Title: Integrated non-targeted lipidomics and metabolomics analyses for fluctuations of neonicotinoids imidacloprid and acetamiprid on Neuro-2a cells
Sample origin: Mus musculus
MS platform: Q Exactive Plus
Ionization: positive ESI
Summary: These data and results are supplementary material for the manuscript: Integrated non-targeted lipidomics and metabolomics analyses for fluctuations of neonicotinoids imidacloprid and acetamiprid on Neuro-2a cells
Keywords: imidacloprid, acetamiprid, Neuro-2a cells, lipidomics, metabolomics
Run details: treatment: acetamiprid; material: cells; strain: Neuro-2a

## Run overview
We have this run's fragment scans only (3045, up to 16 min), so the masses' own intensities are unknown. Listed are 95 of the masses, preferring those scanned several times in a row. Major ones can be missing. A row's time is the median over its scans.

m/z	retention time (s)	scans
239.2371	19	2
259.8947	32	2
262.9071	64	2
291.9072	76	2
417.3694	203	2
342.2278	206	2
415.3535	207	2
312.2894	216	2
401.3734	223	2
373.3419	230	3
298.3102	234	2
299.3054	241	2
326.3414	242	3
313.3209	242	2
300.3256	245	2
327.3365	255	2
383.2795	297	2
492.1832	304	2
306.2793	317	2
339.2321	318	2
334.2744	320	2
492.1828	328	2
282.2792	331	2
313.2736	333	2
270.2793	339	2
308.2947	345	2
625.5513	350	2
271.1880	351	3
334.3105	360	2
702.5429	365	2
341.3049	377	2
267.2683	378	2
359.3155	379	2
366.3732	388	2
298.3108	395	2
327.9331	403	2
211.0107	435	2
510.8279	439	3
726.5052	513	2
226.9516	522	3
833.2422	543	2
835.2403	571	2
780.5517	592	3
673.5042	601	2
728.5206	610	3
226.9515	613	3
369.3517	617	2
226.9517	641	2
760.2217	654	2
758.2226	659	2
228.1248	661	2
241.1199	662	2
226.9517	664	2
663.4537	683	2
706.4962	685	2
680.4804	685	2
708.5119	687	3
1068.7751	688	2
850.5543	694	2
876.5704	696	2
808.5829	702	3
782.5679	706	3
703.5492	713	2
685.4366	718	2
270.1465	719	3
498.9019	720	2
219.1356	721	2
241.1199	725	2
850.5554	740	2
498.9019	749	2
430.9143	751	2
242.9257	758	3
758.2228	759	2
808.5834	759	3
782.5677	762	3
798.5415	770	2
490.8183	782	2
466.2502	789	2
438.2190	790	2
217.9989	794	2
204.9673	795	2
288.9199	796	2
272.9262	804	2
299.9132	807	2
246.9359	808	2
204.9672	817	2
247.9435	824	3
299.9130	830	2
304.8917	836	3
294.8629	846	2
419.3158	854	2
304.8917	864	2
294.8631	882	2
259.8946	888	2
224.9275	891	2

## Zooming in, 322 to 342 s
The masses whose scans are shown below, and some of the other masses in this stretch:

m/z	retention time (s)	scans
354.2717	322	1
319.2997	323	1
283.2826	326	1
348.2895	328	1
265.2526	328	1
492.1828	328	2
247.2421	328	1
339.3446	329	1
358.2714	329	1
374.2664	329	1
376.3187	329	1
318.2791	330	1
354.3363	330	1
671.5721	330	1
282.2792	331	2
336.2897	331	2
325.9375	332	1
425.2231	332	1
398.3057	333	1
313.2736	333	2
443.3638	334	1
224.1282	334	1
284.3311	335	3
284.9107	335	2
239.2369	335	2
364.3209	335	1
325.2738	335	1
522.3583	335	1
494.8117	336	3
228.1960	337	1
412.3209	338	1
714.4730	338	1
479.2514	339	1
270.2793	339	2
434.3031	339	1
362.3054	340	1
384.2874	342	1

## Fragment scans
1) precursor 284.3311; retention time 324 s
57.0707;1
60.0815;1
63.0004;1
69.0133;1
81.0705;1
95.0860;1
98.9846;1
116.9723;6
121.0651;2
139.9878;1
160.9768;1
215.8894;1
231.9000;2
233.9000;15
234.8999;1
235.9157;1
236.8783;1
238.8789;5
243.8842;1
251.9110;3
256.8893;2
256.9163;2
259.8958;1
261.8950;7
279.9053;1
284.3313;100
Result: Reads as inorganic or metal-containing ion.

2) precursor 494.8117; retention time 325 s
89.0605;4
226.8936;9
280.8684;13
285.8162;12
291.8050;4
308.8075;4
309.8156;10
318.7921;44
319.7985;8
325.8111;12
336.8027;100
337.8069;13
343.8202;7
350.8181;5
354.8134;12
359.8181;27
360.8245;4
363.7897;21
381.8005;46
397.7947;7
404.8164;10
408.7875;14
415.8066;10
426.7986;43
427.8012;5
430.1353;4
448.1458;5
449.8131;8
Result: Reads as inorganic or metal-containing ion.

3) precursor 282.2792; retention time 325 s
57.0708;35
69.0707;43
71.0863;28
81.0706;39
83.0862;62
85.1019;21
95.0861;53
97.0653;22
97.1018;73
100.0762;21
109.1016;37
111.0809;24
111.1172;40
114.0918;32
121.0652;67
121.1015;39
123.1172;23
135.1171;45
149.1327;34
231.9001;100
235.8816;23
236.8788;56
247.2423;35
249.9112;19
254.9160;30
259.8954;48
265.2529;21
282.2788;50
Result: The ion is C18H36NO+. Likely class: Fatty Acyls.
Peaks:
- 282.2788 C18H36NO+ (precursor)
- 265.2529 C18H33O+ (NH3 lost)
- 247.2423 C18H31+ (H2O + NH3 lost)
- 149.1327 C11H17+
- 135.1171 C10H15+
- 123.1172 C9H15+
- 121.1015 C9H13+
- 114.0918 C6H12NO+
- 111.1172 C8H15+
- 111.0809 C7H11O+
- 109.1016 C8H13+
- 100.0762 C5H10NO+
- 97.1018 C7H13+
- 97.0653 C6H9O+
- 95.0861 C7H11+
- 85.1019 C6H13+
- 83.0862 C6H11+
- 81.0706 C6H9+
- 71.0863 C5H11+
- 69.0707 C5H9+
- 57.0708 C4H9+

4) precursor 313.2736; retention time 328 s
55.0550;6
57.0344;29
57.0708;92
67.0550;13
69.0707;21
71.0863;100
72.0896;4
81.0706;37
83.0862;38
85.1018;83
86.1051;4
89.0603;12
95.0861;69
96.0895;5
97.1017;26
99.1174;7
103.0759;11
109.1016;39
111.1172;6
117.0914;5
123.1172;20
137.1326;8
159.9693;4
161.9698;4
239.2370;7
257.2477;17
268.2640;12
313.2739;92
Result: Likely the lipid MG 16:0 (C19H38O4, [M+H-H2O]+).
Peaks:
- 313.2739 C19H37O3+ (precursor)
- 257.2477 C16H33O2+ (C3H4O lost)
- 239.2370 C16H31O+ (C3H6O2 lost)
- 137.1326 C10H17+
- 123.1172 C9H15+
- 117.0914 C6H13O2+
- 111.1172 C8H15+
- 109.1016 C8H13+
- 103.0759 C5H11O2+
- 99.1174 C7H15+
- 97.1017 C7H13+
- 95.0861 C7H11+
- 85.1018 C6H13+
- 83.0862 C6H11+
- 81.0706 C6H9+
- 71.0863 C5H11+
- 69.0707 C5H9+
- 67.0550 C5H7+
- 57.0708 C4H9+
- 57.0344 C3H5O+
- 55.0550 C4H7+

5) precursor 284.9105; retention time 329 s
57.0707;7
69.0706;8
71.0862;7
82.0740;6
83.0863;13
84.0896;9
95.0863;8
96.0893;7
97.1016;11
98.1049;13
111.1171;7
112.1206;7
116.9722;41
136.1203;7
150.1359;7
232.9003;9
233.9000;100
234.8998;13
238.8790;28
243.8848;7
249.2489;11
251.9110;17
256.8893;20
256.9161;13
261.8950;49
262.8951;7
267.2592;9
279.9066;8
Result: Reads as inorganic or metal-containing ion.

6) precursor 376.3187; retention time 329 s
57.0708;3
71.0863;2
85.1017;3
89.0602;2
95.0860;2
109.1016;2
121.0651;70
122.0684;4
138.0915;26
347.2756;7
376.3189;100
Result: The ion is C22H43NNaO2+. Another ion of the same compound would help confirm this.
Peaks:
- 376.3189 C22H43NNaO2+ (precursor)
- 138.0915 C8H12NO+
- 121.0651 C8H9O+
- 85.1017 C6H13+
- 57.0708 C4H9+

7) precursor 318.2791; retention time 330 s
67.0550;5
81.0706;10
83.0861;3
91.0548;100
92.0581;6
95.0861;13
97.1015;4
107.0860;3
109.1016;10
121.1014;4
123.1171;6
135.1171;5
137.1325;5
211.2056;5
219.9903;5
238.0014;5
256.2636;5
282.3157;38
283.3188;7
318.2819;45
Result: The ion is C21H36NO+.
Peaks:
- 318.2819 C21H36NO+ (precursor)
- 211.2056 C14H27O+
- 137.1325 C10H17+
- 135.1171 C10H15+
- 123.1171 C9H15+
- 109.1016 C8H13+
- 95.0861 C7H11+
- 91.0548 C7H7+
- 81.0706 C6H9+
- 67.0550 C5H7+

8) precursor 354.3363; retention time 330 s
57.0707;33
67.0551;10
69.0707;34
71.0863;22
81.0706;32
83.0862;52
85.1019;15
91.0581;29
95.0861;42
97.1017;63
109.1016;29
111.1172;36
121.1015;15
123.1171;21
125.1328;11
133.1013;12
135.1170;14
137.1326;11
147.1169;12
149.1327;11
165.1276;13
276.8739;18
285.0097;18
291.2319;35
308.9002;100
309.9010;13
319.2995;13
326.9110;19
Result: The ion is C22H44NO2+.
Peaks:
- 319.2995 C22H39O+ (H2O + NH3 lost)
- 165.1276 C11H17O+
- 149.1327 C11H17+
- 147.1169 C11H15+
- 137.1326 C10H17+
- 135.1170 C10H15+
- 133.1013 C10H13+
- 125.1328 C9H17+
- 123.1171 C9H15+
- 121.1015 C9H13+
- 111.1172 C8H15+
- 109.1016 C8H13+
- 97.1017 C7H13+
- 95.0861 C7H11+
- 85.1019 C6H13+
- 83.0862 C6H11+
- 81.0706 C6H9+
- 71.0863 C5H11+
- 69.0707 C5H9+
- 67.0551 C5H7+
- 57.0707 C4H9+

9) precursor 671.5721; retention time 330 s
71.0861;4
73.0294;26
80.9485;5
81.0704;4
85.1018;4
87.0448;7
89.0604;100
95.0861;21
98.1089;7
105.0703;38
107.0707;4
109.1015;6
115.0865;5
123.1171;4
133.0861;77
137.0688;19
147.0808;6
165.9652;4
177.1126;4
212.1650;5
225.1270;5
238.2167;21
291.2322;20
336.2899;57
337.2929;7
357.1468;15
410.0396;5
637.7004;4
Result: Possibly a dimer of the ion at 336.2899. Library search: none. No confident formula. Small ions: 133.0861 C6H13O3+, 115.0865 C5H11N2O+, 109.1015 C8H13+, 105.0703 C8H9+, 95.0861 C7H11+, 89.0604 C4H9O2+, 87.0448 C4H7O2+. Possible markers: 133.0861 (polyethylene glycol unit), 89.0604 (polyethylene glycol unit).

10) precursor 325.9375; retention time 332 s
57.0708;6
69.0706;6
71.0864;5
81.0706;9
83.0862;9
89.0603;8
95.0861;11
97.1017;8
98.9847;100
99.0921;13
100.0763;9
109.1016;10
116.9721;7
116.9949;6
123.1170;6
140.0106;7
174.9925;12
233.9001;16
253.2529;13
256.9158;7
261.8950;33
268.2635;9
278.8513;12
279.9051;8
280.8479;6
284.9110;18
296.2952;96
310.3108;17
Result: Reads as inorganic or metal-containing ion.

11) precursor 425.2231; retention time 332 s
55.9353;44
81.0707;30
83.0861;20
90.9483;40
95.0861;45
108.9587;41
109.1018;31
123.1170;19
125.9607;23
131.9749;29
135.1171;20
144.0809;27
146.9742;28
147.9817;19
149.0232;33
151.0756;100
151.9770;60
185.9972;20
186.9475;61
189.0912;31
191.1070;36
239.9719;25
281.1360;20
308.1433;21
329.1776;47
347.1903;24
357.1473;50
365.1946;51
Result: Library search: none. No confident formula. Small ions: 144.0809 C10H10N+, 135.1171 C10H15+, 123.1170 C9H15+, 109.1018 C8H13+, 95.0861 C7H11+, 83.0861 C6H11+, 81.0707 C6H9+.

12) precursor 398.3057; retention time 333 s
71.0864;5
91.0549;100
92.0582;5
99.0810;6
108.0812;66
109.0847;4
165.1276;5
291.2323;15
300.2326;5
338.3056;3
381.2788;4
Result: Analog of FA 18:2 amide of benzylamine; mass difference +27.9949, +CO. (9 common, 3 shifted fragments) Likely C26H39NO2, observed as [M+H]+. The formula is firmer than the structure.
Peaks:
- 300.2326 C20H30NO+ (C6H10O lost)
- 291.2323 C19H31O2+
- 165.1276 C11H17O+
- 108.0812 C7H10N+
- 91.0549 C7H7+

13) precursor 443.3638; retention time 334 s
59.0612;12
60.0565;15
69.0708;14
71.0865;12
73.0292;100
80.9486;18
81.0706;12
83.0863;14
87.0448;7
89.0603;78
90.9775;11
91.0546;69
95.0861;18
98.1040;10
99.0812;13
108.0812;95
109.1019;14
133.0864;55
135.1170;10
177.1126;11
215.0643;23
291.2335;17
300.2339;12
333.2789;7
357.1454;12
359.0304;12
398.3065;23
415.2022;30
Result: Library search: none. No confident formula. Losses from the precursor: C2H7N to 398.3065. Small ions: 135.1170 C10H15+, 133.0864 C6H13O3+, 109.1019 C8H13+, 108.0812 C7H10N+, 99.0812 C6H11O+, 95.0861 C7H11+, 91.0546 C7H7+, 89.0603 C4H9O2+, 87.0448 C4H7O2+, 83.0863 C6H11+, 81.0706 C6H9+, 73.0292 C3H5O2+, 69.0708 C5H9+, 59.0612 C2H7N2+. Possible markers: 133.0864 (polyethylene glycol unit), 91.0546 (benzyl or tropylium), 89.0603 (polyethylene glycol unit).

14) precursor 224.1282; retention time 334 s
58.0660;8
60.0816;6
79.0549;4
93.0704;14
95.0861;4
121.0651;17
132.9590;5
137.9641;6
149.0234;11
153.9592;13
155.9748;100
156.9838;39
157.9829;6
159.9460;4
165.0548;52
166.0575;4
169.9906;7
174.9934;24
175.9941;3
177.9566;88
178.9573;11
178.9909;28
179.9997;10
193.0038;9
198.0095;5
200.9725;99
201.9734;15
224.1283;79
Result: Best ion formula, uncertain: C12H18NO3+. Much of the strong signal is not assigned to this ion.

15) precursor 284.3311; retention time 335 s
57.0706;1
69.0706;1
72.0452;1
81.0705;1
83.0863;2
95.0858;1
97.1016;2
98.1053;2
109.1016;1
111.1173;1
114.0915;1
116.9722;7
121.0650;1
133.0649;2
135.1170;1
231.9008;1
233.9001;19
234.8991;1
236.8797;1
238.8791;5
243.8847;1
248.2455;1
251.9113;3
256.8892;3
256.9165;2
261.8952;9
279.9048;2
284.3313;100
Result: Reads as inorganic or metal-containing ion. This scan alone may not settle the call.

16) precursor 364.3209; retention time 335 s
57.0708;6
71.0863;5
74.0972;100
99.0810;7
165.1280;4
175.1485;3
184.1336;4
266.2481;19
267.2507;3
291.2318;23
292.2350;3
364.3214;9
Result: C23H42NO2+; most likely C23H41NO2 as [M+H]+. No structure assigned. Likely class: Fatty Acyls.
Peaks:
- 364.3214 C23H42NO2+ (precursor)
- 291.2318 C19H31O2+ (C4H11N lost)
- 266.2481 C17H32NO+ (C6H10O lost)
- 99.0810 C6H11O+
- 74.0972 C4H12N+
- 71.0863 C5H11+
- 57.0708 C4H9+

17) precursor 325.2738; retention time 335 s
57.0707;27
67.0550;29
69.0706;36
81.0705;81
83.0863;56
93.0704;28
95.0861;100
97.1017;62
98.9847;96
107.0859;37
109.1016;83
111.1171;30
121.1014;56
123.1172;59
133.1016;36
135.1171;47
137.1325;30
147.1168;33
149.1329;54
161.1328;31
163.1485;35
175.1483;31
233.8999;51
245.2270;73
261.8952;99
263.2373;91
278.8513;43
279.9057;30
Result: A weak lead: FA 18:2 ester of ethylene glycol, C20H36O3, [M+H]+.
Peaks:
- 263.2373 C18H31O+ (C2H6O2 lost)
- 245.2270 C18H29+
- 175.1483 C13H19+
- 163.1485 C12H19+
- 161.1328 C12H17+
- 149.1329 C11H17+
- 147.1168 C11H15+
- 137.1325 C10H17+
- 135.1171 C10H15+
- 133.1016 C10H13+
- 123.1172 C9H15+
- 121.1014 C9H13+
- 111.1171 C8H15+
- 109.1016 C8H13+
- 107.0859 C8H11+
- 97.1017 C7H13+
- 95.0861 C7H11+
- 93.0704 C7H9+
- 83.0863 C6H11+
- 81.0705 C6H9+
- 69.0706 C5H9+
- 67.0550 C5H7+
- 57.0707 C4H9+

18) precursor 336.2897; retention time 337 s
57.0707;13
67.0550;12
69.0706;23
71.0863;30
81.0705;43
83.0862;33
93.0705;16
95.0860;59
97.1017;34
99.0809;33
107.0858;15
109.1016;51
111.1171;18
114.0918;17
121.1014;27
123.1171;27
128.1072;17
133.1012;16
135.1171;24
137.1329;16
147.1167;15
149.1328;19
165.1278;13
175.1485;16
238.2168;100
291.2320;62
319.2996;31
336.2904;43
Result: The ion is C21H38NO2+.
Peaks:
- 336.2904 C21H38NO2+ (precursor)
- 291.2320 C19H31O2+ (C2H7N lost)
- 238.2168 C15H28NO+ (C6H10O lost)
- 175.1485 C13H19+
- 165.1278 C11H17O+
- 149.1328 C11H17+
- 147.1167 C11H15+
- 137.1329 C10H17+
- 135.1171 C10H15+
- 133.1012 C10H13+
- 128.1072 C7H14NO+
- 123.1171 C9H15+
- 121.1014 C9H13+
- 114.0918 C6H12NO+
- 111.1171 C8H15+
- 109.1016 C8H13+
- 107.0858 C8H11+
- 99.0809 C6H11O+
- 97.1017 C7H13+
- 95.0860 C7H11+
- 93.0705 C7H9+
- 83.0862 C6H11+
- 81.0705 C6H9+
- 71.0863 C5H11+
- 69.0706 C5H9+
- 67.0550 C5H7+
- 57.0707 C4H9+

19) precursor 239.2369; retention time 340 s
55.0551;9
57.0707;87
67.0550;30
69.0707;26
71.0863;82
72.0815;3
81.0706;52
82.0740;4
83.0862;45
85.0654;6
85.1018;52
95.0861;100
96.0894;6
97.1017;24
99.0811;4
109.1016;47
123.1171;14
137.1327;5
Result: The ion is C16H31O+. Likely class: Fatty Acyls.
Peaks:
- 137.1327 C10H17+
- 123.1171 C9H15+
- 109.1016 C8H13+
- 97.1017 C7H13+
- 95.0861 C7H11+
- 85.1018 C6H13+
- 85.0654 C5H9O+
- 83.0862 C6H11+
- 81.0706 C6H9+
- 71.0863 C5H11+
- 69.0707 C5H9+
- 67.0550 C5H7+
- 57.0707 C4H9+
- 55.0551 C4H7+

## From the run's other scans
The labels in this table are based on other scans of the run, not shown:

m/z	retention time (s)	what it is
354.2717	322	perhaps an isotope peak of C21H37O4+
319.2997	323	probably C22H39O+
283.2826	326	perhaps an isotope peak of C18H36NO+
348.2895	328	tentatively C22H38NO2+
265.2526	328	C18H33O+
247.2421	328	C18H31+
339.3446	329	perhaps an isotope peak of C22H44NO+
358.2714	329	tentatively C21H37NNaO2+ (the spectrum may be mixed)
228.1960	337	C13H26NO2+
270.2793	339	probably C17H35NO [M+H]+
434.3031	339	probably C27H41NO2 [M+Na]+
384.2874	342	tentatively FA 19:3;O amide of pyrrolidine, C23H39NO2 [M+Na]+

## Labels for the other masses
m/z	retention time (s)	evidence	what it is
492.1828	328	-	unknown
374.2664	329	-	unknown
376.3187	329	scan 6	probably C22H43NNaO2+
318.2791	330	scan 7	C21H36NO+
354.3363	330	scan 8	C22H44NO2+
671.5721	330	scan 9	unknown
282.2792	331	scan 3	C18H36NO+
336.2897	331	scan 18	C21H38NO2+
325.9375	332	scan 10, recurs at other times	probably an inorganic or metal-containing ion (perhaps background, or a peak's tail)
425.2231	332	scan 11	unknown
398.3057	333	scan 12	probably C26H39NO2 [M+H]+
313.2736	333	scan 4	likely MG 16:0, C19H38O4 [M+H-H2O]+
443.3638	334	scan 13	unknown
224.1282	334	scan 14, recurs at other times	tentatively C12H18NO3+ (the spectrum may be mixed) (perhaps background, or a peak's tail)
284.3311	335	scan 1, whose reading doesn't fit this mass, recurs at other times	unknown (perhaps background, or a peak's tail)
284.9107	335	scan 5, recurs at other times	probably an inorganic or metal-containing ion (perhaps background, or a peak's tail)
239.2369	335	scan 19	C16H31O+
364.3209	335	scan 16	probably C23H41NO2 [M+H]+
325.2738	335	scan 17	tentatively FA 18:2 ester of ethylene glycol, C20H36O3 [M+H]+
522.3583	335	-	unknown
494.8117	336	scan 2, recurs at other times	probably an inorganic or metal-containing ion (perhaps background, or a peak's tail)
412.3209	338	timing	probably [M+H]+ of the molecule that gives 434.3031 (C27H41NO2)
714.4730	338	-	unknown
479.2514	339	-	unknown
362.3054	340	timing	probably [M+H]+ of the molecule that gives 384.2874 (tentatively FA 19:3;O amide of pyrrolidine)

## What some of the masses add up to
- At 339 s, 2 masses probably come from one molecule, C27H41NO2: 434.3031 [M+Na]+ and 412.3209 [M+H]+.
- At 342 s, 2 masses probably come from one molecule, tentatively FA 19:3;O amide of pyrrolidine (C23H39NO2): 384.2874 [M+Na]+ and 362.3054 [M+H]+.